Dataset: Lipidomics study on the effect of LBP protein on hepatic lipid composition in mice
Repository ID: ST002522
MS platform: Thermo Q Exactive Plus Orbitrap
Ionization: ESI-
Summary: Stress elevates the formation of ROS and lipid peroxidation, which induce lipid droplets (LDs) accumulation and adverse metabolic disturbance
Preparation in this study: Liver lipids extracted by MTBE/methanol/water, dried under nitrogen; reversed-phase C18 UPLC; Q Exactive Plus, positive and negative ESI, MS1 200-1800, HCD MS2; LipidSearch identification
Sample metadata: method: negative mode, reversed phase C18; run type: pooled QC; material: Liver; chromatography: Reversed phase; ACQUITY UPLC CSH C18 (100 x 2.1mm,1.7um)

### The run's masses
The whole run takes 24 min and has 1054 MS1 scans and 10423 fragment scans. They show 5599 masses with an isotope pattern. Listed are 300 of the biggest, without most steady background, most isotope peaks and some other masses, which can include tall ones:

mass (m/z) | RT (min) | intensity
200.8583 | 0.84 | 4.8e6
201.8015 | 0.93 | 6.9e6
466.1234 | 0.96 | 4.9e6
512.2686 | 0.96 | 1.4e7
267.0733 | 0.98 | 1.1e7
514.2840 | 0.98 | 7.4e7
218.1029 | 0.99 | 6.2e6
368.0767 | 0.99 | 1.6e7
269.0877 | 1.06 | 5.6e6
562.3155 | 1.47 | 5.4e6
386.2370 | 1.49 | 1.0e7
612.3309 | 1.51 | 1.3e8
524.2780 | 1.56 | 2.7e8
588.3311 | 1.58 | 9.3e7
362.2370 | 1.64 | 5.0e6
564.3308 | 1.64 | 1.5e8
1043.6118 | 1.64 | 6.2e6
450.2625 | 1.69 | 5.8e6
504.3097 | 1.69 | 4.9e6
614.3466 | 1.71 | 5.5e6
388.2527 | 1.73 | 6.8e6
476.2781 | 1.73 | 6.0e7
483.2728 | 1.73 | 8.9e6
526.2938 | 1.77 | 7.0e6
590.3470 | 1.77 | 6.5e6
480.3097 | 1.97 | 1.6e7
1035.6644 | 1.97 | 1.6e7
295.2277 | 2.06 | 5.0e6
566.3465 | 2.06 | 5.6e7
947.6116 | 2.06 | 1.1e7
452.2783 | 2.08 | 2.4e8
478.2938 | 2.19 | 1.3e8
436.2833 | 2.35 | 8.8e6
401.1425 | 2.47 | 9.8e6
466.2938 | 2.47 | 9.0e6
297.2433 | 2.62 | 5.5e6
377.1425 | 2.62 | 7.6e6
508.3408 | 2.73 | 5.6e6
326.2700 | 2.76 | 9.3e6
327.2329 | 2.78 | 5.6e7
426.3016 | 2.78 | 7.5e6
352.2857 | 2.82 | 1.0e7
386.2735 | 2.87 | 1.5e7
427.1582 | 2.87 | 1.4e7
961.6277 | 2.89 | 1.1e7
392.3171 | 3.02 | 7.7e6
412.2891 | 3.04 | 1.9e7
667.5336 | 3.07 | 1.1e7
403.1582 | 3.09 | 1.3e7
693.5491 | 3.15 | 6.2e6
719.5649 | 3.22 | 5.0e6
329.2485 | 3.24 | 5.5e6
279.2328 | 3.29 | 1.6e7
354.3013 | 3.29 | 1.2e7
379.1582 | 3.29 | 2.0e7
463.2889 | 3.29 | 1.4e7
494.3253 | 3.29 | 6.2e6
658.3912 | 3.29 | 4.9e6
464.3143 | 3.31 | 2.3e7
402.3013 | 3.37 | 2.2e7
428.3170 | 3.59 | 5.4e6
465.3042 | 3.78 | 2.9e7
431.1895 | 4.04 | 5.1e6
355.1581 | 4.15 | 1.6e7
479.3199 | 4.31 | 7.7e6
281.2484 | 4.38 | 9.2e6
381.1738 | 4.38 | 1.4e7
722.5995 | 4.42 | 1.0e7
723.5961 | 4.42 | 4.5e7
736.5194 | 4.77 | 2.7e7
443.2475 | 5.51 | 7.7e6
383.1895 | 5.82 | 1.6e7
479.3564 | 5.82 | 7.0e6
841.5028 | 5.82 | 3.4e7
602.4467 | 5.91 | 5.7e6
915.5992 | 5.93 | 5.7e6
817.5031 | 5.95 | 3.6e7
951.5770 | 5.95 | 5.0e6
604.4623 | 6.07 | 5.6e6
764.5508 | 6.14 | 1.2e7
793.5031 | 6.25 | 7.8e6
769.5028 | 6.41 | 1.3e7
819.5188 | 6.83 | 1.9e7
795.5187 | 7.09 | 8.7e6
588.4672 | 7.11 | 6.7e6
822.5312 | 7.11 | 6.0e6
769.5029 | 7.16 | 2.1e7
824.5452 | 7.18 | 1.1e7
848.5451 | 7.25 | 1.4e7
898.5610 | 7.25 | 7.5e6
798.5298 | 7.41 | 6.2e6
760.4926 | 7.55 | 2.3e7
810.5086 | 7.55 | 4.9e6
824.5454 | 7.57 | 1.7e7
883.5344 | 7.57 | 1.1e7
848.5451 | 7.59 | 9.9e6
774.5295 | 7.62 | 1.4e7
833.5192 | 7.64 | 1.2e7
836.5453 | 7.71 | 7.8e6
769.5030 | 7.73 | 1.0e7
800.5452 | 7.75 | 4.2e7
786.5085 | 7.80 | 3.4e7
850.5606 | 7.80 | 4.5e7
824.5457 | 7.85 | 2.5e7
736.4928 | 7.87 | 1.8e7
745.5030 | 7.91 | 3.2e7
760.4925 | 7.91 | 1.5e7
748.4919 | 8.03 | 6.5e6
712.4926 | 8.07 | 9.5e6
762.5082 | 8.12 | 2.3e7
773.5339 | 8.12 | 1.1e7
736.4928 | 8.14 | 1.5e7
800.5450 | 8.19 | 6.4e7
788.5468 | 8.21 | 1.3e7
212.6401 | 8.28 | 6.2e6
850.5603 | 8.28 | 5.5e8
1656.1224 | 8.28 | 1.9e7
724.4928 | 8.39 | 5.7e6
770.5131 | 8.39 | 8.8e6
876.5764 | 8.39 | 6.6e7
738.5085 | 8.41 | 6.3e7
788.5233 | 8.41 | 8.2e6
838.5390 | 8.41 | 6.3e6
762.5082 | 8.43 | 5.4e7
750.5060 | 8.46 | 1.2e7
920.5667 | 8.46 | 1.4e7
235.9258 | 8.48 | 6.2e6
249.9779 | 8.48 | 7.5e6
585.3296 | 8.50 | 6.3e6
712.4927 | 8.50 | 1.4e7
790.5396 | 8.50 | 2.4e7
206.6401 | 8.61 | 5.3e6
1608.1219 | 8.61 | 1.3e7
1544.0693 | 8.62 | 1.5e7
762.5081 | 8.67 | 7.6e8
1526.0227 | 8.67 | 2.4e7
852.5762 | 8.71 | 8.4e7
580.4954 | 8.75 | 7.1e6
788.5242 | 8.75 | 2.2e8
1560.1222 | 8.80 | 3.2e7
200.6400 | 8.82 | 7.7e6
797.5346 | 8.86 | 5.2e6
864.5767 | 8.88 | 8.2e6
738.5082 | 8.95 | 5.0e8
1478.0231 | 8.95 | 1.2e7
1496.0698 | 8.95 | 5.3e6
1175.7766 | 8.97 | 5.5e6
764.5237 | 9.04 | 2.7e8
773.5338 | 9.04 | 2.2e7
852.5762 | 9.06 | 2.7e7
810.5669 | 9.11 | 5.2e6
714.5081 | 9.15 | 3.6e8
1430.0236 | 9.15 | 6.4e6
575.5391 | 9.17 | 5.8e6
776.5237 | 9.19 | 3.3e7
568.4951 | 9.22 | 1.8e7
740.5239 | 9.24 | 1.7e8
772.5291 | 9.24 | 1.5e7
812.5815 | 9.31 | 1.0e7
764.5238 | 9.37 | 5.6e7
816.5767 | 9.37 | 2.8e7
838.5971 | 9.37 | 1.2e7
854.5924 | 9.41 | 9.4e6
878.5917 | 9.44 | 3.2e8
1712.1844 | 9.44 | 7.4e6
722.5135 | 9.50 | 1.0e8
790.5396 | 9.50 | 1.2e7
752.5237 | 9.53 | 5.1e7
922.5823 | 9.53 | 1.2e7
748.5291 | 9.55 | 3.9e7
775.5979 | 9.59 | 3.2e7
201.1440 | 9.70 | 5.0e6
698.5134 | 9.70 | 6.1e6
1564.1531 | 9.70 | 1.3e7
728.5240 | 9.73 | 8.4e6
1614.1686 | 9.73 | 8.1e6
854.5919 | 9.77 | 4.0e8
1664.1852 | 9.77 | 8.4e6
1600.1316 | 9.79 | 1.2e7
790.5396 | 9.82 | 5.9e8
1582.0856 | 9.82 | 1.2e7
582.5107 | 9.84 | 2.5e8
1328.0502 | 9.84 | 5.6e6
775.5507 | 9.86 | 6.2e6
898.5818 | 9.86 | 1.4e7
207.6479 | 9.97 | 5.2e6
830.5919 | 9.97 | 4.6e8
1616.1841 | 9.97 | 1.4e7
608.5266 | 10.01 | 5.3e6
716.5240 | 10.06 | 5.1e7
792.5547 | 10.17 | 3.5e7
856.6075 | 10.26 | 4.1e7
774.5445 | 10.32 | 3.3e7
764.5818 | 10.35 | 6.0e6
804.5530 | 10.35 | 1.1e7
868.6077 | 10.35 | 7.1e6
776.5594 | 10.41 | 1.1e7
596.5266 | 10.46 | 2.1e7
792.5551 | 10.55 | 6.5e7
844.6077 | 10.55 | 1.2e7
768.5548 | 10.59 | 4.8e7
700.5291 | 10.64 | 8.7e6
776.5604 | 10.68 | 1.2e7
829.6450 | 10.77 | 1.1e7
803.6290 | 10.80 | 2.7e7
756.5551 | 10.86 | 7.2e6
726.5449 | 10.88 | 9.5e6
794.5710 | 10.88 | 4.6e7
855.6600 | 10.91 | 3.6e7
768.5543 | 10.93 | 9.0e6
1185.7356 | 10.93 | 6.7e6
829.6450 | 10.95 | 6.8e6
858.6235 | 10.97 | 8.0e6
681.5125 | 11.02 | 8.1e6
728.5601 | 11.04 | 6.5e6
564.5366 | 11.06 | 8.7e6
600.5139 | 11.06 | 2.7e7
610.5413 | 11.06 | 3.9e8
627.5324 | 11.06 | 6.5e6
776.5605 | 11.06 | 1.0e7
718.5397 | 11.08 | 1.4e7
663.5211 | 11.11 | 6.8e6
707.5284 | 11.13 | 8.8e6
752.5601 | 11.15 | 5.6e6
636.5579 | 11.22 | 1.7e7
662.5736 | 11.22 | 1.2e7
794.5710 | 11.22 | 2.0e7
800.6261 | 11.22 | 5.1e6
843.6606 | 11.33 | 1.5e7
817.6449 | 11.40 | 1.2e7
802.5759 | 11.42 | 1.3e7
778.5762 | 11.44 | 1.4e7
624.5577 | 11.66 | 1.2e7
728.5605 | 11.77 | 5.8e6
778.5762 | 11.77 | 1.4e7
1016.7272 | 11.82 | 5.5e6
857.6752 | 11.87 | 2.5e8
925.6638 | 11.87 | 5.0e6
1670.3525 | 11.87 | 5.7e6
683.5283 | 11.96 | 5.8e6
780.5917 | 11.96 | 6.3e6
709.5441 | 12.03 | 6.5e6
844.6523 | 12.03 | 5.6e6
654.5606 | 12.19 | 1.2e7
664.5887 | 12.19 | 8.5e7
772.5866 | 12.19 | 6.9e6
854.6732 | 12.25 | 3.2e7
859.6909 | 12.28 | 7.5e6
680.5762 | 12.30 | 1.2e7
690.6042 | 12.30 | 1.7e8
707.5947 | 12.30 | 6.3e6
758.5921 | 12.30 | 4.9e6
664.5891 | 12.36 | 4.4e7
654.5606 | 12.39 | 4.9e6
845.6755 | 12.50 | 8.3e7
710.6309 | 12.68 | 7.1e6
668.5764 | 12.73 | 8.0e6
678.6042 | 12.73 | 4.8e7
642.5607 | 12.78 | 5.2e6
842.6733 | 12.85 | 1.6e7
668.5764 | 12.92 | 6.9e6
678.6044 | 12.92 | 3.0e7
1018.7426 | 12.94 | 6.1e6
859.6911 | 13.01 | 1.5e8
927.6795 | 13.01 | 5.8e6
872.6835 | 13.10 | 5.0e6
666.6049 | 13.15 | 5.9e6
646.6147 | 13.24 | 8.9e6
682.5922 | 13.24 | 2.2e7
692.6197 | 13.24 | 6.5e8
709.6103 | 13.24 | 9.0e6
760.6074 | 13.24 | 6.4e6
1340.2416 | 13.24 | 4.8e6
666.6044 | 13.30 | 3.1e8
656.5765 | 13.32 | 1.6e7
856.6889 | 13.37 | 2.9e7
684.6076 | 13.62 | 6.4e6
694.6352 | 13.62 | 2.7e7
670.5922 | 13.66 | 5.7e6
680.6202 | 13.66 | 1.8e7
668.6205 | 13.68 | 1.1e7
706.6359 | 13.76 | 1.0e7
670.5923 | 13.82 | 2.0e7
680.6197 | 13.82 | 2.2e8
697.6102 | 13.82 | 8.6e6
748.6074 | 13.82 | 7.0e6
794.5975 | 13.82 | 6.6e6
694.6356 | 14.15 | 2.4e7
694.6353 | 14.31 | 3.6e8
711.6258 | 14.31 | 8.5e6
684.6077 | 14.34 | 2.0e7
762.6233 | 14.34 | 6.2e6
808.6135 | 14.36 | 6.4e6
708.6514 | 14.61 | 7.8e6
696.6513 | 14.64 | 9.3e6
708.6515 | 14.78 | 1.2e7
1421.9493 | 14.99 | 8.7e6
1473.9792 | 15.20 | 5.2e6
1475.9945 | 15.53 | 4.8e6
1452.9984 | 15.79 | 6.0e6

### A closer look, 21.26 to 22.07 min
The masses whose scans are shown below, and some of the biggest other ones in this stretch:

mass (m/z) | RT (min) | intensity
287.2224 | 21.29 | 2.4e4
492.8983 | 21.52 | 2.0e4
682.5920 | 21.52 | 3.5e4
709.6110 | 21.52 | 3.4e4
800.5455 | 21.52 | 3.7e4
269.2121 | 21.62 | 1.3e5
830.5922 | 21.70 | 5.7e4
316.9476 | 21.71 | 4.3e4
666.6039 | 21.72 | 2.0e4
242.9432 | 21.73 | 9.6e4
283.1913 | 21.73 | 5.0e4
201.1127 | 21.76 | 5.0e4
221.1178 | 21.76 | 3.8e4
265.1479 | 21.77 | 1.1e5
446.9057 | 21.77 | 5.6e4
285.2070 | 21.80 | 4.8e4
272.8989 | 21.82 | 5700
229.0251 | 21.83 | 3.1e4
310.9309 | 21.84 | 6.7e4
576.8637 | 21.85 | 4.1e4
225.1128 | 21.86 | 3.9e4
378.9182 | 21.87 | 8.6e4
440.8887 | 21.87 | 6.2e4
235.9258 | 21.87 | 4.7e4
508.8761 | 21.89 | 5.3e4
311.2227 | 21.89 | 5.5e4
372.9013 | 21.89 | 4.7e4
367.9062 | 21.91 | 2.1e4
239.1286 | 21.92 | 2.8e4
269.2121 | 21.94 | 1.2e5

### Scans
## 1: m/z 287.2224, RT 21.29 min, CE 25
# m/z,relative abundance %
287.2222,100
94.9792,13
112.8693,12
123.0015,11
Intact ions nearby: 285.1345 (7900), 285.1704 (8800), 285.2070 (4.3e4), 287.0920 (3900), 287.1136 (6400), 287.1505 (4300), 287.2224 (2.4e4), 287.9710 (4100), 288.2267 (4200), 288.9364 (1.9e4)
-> Best ion formula, uncertain: C16H31O4-. This ion alone may not settle the call.

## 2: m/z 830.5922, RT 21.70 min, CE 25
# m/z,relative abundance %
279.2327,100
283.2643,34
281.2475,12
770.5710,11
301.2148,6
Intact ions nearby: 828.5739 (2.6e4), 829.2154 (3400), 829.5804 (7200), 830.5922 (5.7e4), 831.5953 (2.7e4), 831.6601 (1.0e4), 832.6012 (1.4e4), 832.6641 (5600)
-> Level 3: PC 36:2 | C44H84NO8P | [M+HCOO]-. Sum composition; the individual chains are not resolved.
Annotated peaks: 770.5710: C43H81NO8P- (C2H4O2 lost) | 283.2643: C18H35O2- | 281.2475: C18H33O2- | 279.2327: C18H31O2-

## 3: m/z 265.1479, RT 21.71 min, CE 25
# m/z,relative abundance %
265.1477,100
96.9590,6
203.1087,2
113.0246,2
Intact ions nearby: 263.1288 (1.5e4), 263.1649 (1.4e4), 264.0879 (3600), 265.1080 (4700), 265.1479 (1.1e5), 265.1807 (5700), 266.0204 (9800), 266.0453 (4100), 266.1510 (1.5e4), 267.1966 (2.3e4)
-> Best ion formula, uncertain: C12H25O4S-.

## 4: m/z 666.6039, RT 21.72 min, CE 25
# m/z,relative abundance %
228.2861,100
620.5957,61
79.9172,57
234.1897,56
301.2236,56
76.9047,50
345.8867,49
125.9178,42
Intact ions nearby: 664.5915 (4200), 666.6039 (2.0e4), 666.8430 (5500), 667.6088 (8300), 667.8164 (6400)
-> Best ion formula, uncertain: C41H80NO5-. Some main peaks are unassigned, so the spectrum may be mixed.

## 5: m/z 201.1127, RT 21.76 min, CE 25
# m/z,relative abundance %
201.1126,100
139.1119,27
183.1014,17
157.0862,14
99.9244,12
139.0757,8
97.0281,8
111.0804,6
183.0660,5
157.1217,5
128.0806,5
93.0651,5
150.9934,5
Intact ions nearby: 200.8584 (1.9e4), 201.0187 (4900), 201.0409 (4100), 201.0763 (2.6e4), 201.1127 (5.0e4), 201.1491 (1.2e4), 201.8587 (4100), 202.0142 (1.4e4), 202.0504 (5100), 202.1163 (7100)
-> Best ion formula, uncertain: C10H17O4-. A better scan would help confirm this. The spectrum may be mixed.

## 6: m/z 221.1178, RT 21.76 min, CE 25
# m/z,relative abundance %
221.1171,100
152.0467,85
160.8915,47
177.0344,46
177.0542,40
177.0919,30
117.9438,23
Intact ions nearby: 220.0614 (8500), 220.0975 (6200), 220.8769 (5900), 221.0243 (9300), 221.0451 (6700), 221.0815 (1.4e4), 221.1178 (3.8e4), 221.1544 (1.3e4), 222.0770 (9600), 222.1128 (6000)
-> Best ion formula, uncertain: C13H17O3-. A better scan would help confirm this. The spectrum may be mixed.

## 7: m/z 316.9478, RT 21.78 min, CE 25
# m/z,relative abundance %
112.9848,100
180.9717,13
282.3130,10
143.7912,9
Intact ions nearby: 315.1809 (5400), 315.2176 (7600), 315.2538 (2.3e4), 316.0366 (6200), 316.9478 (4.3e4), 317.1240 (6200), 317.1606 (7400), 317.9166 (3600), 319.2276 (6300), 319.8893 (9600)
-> Reads as inorganic or metal-containing ion. A better scan would help confirm this. Confidence 0.78.

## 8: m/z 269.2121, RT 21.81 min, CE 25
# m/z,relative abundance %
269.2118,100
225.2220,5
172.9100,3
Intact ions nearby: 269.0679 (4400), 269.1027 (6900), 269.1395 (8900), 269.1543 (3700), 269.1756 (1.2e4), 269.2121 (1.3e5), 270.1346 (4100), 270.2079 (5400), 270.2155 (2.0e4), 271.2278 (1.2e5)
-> The ion is C16H29O3-. A better scan would help confirm this. Confidence 0.95.
Annotated peaks: 269.2118: C16H29O3- (precursor) | 225.2220: C15H29O- (CO2 lost)

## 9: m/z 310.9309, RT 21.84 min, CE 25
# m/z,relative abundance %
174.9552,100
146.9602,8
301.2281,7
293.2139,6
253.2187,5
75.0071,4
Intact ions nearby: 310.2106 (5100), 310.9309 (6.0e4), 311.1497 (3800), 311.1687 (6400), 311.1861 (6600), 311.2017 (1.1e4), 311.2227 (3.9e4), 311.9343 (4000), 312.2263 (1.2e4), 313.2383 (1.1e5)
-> Reads as inorganic or metal-containing ion. Confidence 0.80. The spectrum may be mixed.

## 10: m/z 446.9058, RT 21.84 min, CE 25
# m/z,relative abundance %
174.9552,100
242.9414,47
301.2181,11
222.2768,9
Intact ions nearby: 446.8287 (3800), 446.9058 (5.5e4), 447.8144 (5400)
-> Reads as inorganic or metal-containing ion. Confidence 0.80.

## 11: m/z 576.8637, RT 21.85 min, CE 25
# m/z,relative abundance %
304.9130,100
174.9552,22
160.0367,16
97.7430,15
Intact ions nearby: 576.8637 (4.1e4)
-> Reads as inorganic or metal-containing ion. A better scan would help confirm this. Confidence 0.78.

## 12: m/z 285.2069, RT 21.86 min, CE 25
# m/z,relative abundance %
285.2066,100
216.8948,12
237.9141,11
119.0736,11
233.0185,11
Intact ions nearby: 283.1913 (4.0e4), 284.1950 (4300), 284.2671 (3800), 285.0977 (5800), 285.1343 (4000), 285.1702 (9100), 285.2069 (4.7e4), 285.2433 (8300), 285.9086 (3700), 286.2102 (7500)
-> Best ion formula, uncertain: C16H29O4-.

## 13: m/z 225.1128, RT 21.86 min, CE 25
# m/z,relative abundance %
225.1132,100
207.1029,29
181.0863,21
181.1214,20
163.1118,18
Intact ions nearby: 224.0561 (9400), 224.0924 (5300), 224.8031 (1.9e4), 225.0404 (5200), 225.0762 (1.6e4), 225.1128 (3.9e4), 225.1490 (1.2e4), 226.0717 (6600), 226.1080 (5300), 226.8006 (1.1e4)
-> Best ion formula, uncertain: C12H17O4-. A better scan would help confirm this. Confidence 0.80. The spectrum may be mixed.
Annotated peaks: 225.1132: C12H17O4- (precursor) | 207.1029: C12H15O3- (H2O lost) | 181.0863: C10H13O3- (C2H4O lost) | 163.1118: C11H15O- (CH2O3 lost)

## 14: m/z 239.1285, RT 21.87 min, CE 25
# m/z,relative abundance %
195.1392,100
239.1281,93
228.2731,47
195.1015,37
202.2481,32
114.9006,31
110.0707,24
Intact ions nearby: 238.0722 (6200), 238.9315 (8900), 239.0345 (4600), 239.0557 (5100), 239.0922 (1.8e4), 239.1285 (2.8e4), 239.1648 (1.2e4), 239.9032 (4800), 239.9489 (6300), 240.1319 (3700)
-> Best ion formula, uncertain: C13H19O4-. A better scan would help confirm this. The spectrum may be mixed.

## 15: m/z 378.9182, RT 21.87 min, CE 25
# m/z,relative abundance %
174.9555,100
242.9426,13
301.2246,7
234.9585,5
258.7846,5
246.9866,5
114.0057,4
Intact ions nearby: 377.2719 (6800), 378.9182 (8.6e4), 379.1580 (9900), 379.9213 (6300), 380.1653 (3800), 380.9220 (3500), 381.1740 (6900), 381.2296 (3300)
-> Reads as inorganic or metal-containing ion. A better scan would help confirm this. Confidence 0.78.

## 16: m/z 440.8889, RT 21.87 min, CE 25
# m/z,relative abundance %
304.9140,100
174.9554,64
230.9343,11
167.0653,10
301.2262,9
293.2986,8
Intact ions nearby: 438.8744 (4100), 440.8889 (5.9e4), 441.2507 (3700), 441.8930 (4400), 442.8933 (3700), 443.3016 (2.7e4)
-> Reads as inorganic or metal-containing ion. A better scan would help confirm this. Confidence 0.78.

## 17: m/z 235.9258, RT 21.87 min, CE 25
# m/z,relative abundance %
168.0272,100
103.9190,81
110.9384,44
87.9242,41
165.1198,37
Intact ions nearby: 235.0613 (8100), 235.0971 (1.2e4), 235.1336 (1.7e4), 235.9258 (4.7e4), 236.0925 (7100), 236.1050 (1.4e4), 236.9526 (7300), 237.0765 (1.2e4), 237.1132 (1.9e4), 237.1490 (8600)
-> Reads as inorganic or metal-containing ion. A better scan would help confirm this. Confidence 0.78.

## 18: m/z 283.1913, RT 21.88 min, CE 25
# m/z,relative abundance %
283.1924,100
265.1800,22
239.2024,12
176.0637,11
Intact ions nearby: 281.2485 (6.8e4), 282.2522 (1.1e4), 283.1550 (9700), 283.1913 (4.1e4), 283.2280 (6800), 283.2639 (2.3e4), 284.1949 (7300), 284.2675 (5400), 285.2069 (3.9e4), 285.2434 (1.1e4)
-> Likely formula C16H28O4 ([M-H]-, ion C16H27O4-). Confidence 0.89.
Annotated peaks: 283.1924: C16H27O4- (precursor) | 265.1800: C16H25O3- (H2O lost) | 239.2024: C15H27O2- (CO2 lost)

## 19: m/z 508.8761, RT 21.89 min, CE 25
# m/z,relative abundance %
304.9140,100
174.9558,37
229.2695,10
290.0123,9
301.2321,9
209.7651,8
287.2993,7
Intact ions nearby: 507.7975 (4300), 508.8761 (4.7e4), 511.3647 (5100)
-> Reads as inorganic or metal-containing ion. Confidence 0.65.

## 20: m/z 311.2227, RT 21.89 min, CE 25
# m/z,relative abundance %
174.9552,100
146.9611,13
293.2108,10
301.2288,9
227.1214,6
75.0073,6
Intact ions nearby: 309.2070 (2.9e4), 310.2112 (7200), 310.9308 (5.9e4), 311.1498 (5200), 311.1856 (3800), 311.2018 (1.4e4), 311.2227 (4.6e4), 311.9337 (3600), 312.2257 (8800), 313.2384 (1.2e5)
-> Best ion formula, uncertain: C18H31O4-. Some main peaks are unassigned, so the spectrum may be mixed. The spectrum may be mixed.

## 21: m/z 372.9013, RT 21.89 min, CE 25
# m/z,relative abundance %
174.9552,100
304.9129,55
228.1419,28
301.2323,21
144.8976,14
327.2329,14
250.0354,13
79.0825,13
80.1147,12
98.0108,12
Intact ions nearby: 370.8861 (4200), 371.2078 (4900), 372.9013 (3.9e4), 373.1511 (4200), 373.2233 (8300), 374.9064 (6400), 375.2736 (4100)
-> Reads as inorganic or metal-containing ion. Confidence 0.80.

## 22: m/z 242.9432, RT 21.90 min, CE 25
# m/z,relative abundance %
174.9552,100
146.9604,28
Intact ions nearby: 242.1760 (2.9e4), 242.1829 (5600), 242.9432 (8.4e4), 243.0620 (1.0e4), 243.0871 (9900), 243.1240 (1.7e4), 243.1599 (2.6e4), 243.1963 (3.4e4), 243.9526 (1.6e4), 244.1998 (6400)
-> Reads as inorganic or metal-containing ion. A better scan would help confirm this. Confidence 0.78. The spectrum may be mixed.

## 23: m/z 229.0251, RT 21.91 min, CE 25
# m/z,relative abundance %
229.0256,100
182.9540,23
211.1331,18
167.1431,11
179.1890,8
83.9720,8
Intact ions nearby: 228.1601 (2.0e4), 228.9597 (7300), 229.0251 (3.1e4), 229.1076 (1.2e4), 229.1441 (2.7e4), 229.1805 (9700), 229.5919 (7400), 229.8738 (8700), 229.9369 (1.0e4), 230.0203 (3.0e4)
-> Reads as inorganic or metal-containing ion. A better scan would help confirm this. Confidence 0.78. The spectrum may be mixed.

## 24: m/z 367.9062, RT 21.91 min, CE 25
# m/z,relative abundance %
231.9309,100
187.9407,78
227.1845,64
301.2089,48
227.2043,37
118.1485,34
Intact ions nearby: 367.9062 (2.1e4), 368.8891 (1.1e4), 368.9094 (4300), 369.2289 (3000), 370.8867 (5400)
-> Reads as inorganic or metal-containing ion. A better scan would help confirm this. Confidence 0.78.

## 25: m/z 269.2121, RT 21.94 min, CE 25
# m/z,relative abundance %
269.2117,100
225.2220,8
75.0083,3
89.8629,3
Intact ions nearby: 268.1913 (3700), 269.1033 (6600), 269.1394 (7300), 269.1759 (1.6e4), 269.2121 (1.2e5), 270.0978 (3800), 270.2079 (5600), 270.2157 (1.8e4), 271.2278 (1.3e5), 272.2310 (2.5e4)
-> Best ion formula, uncertain: C16H29O3-. Confidence 0.74.
Annotated peaks: 269.2117: C16H29O3- (precursor) | 225.2220: C15H29O- (CO2 lost) | 75.0083: C2H3O3-

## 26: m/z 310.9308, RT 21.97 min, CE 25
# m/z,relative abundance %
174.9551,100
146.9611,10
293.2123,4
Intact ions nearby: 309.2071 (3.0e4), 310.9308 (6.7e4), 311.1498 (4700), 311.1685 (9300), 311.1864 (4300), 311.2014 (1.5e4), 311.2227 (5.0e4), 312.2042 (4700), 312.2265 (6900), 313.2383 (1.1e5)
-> Reads as inorganic or metal-containing ion. Confidence 0.80. The spectrum may be mixed.

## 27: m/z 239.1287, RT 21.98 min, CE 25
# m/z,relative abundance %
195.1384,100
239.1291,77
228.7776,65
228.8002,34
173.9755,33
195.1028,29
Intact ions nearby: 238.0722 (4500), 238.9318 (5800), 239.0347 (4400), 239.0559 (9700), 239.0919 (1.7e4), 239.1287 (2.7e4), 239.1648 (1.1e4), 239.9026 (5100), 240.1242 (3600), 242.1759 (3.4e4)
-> Best ion formula, uncertain: C13H19O4-. The spectrum may be mixed.

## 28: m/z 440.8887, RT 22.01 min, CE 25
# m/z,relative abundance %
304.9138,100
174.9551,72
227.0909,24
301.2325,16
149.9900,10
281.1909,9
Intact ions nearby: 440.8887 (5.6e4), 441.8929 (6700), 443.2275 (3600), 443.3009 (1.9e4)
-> Reads as inorganic or metal-containing ion. A better scan would help confirm this. Confidence 0.78.

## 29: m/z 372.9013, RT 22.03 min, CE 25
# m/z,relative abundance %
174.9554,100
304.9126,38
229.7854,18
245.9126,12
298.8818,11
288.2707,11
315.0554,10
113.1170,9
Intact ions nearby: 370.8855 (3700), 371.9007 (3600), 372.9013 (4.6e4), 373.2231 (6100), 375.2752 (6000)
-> Reads as inorganic or metal-containing ion. A better scan would help confirm this. Confidence 0.78.

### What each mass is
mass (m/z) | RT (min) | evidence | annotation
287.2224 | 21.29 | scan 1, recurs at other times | tentatively C16H31O4- (perhaps background, or a peak's tail)
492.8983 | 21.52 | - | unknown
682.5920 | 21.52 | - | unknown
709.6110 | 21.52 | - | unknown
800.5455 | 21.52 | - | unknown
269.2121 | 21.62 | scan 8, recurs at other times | probably C16H29O3- (perhaps background, or a peak's tail)
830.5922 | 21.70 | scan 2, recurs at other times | PC 36:2, C44H84NO8P [M+HCOO]- (perhaps background, or a peak's tail)
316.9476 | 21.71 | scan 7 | probably an inorganic or metal-containing ion
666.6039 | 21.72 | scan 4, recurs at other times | tentatively C41H80NO5- (the spectrum may be mixed) (perhaps background, or a peak's tail)
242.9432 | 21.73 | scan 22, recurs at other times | probably an inorganic or metal-containing ion (perhaps background, or a peak's tail)
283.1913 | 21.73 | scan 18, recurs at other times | probably C16H28O4 [M-H]- (perhaps background, or a peak's tail)
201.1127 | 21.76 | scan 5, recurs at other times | tentatively C10H17O4- (the spectrum may be mixed) (perhaps background, or a peak's tail)
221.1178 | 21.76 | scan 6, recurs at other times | tentatively C13H17O3- (the spectrum may be mixed) (perhaps background, or a peak's tail)
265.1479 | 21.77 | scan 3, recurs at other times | tentatively C12H25O4S- (perhaps background, or a peak's tail)
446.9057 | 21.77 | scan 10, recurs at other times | probably an inorganic or metal-containing ion (perhaps background, or a peak's tail)
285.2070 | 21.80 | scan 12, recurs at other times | tentatively C16H29O4- (perhaps background, or a peak's tail)
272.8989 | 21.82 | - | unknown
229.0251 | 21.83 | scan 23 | probably an inorganic or metal-containing ion
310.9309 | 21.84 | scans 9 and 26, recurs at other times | probably an inorganic or metal-containing ion (perhaps background, or a peak's tail)
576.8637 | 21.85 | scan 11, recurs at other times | probably an inorganic or metal-containing ion (perhaps background, or a peak's tail)
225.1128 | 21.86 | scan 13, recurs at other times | tentatively C12H17O4- (the spectrum may be mixed) (perhaps background, or a peak's tail)
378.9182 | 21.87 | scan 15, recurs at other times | probably an inorganic or metal-containing ion (perhaps background, or a peak's tail)
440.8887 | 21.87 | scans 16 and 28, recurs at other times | probably an inorganic or metal-containing ion (perhaps background, or a peak's tail)
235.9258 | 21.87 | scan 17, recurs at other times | probably an inorganic or metal-containing ion (perhaps background, or a peak's tail)
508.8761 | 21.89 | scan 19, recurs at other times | probably an inorganic or metal-containing ion (perhaps background, or a peak's tail)
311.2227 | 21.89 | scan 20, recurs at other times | tentatively C18H31O4- (the spectrum may be mixed) (perhaps background, or a peak's tail)
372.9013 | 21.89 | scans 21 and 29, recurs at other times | probably an inorganic or metal-containing ion (perhaps background, or a peak's tail)
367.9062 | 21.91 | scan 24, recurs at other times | probably an inorganic or metal-containing ion (perhaps background, or a peak's tail)
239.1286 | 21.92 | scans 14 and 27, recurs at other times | tentatively C13H19O4- (the spectrum may be mixed) (perhaps background, or a peak's tail)
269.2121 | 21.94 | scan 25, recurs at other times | tentatively C16H29O3- (perhaps background, or a peak's tail)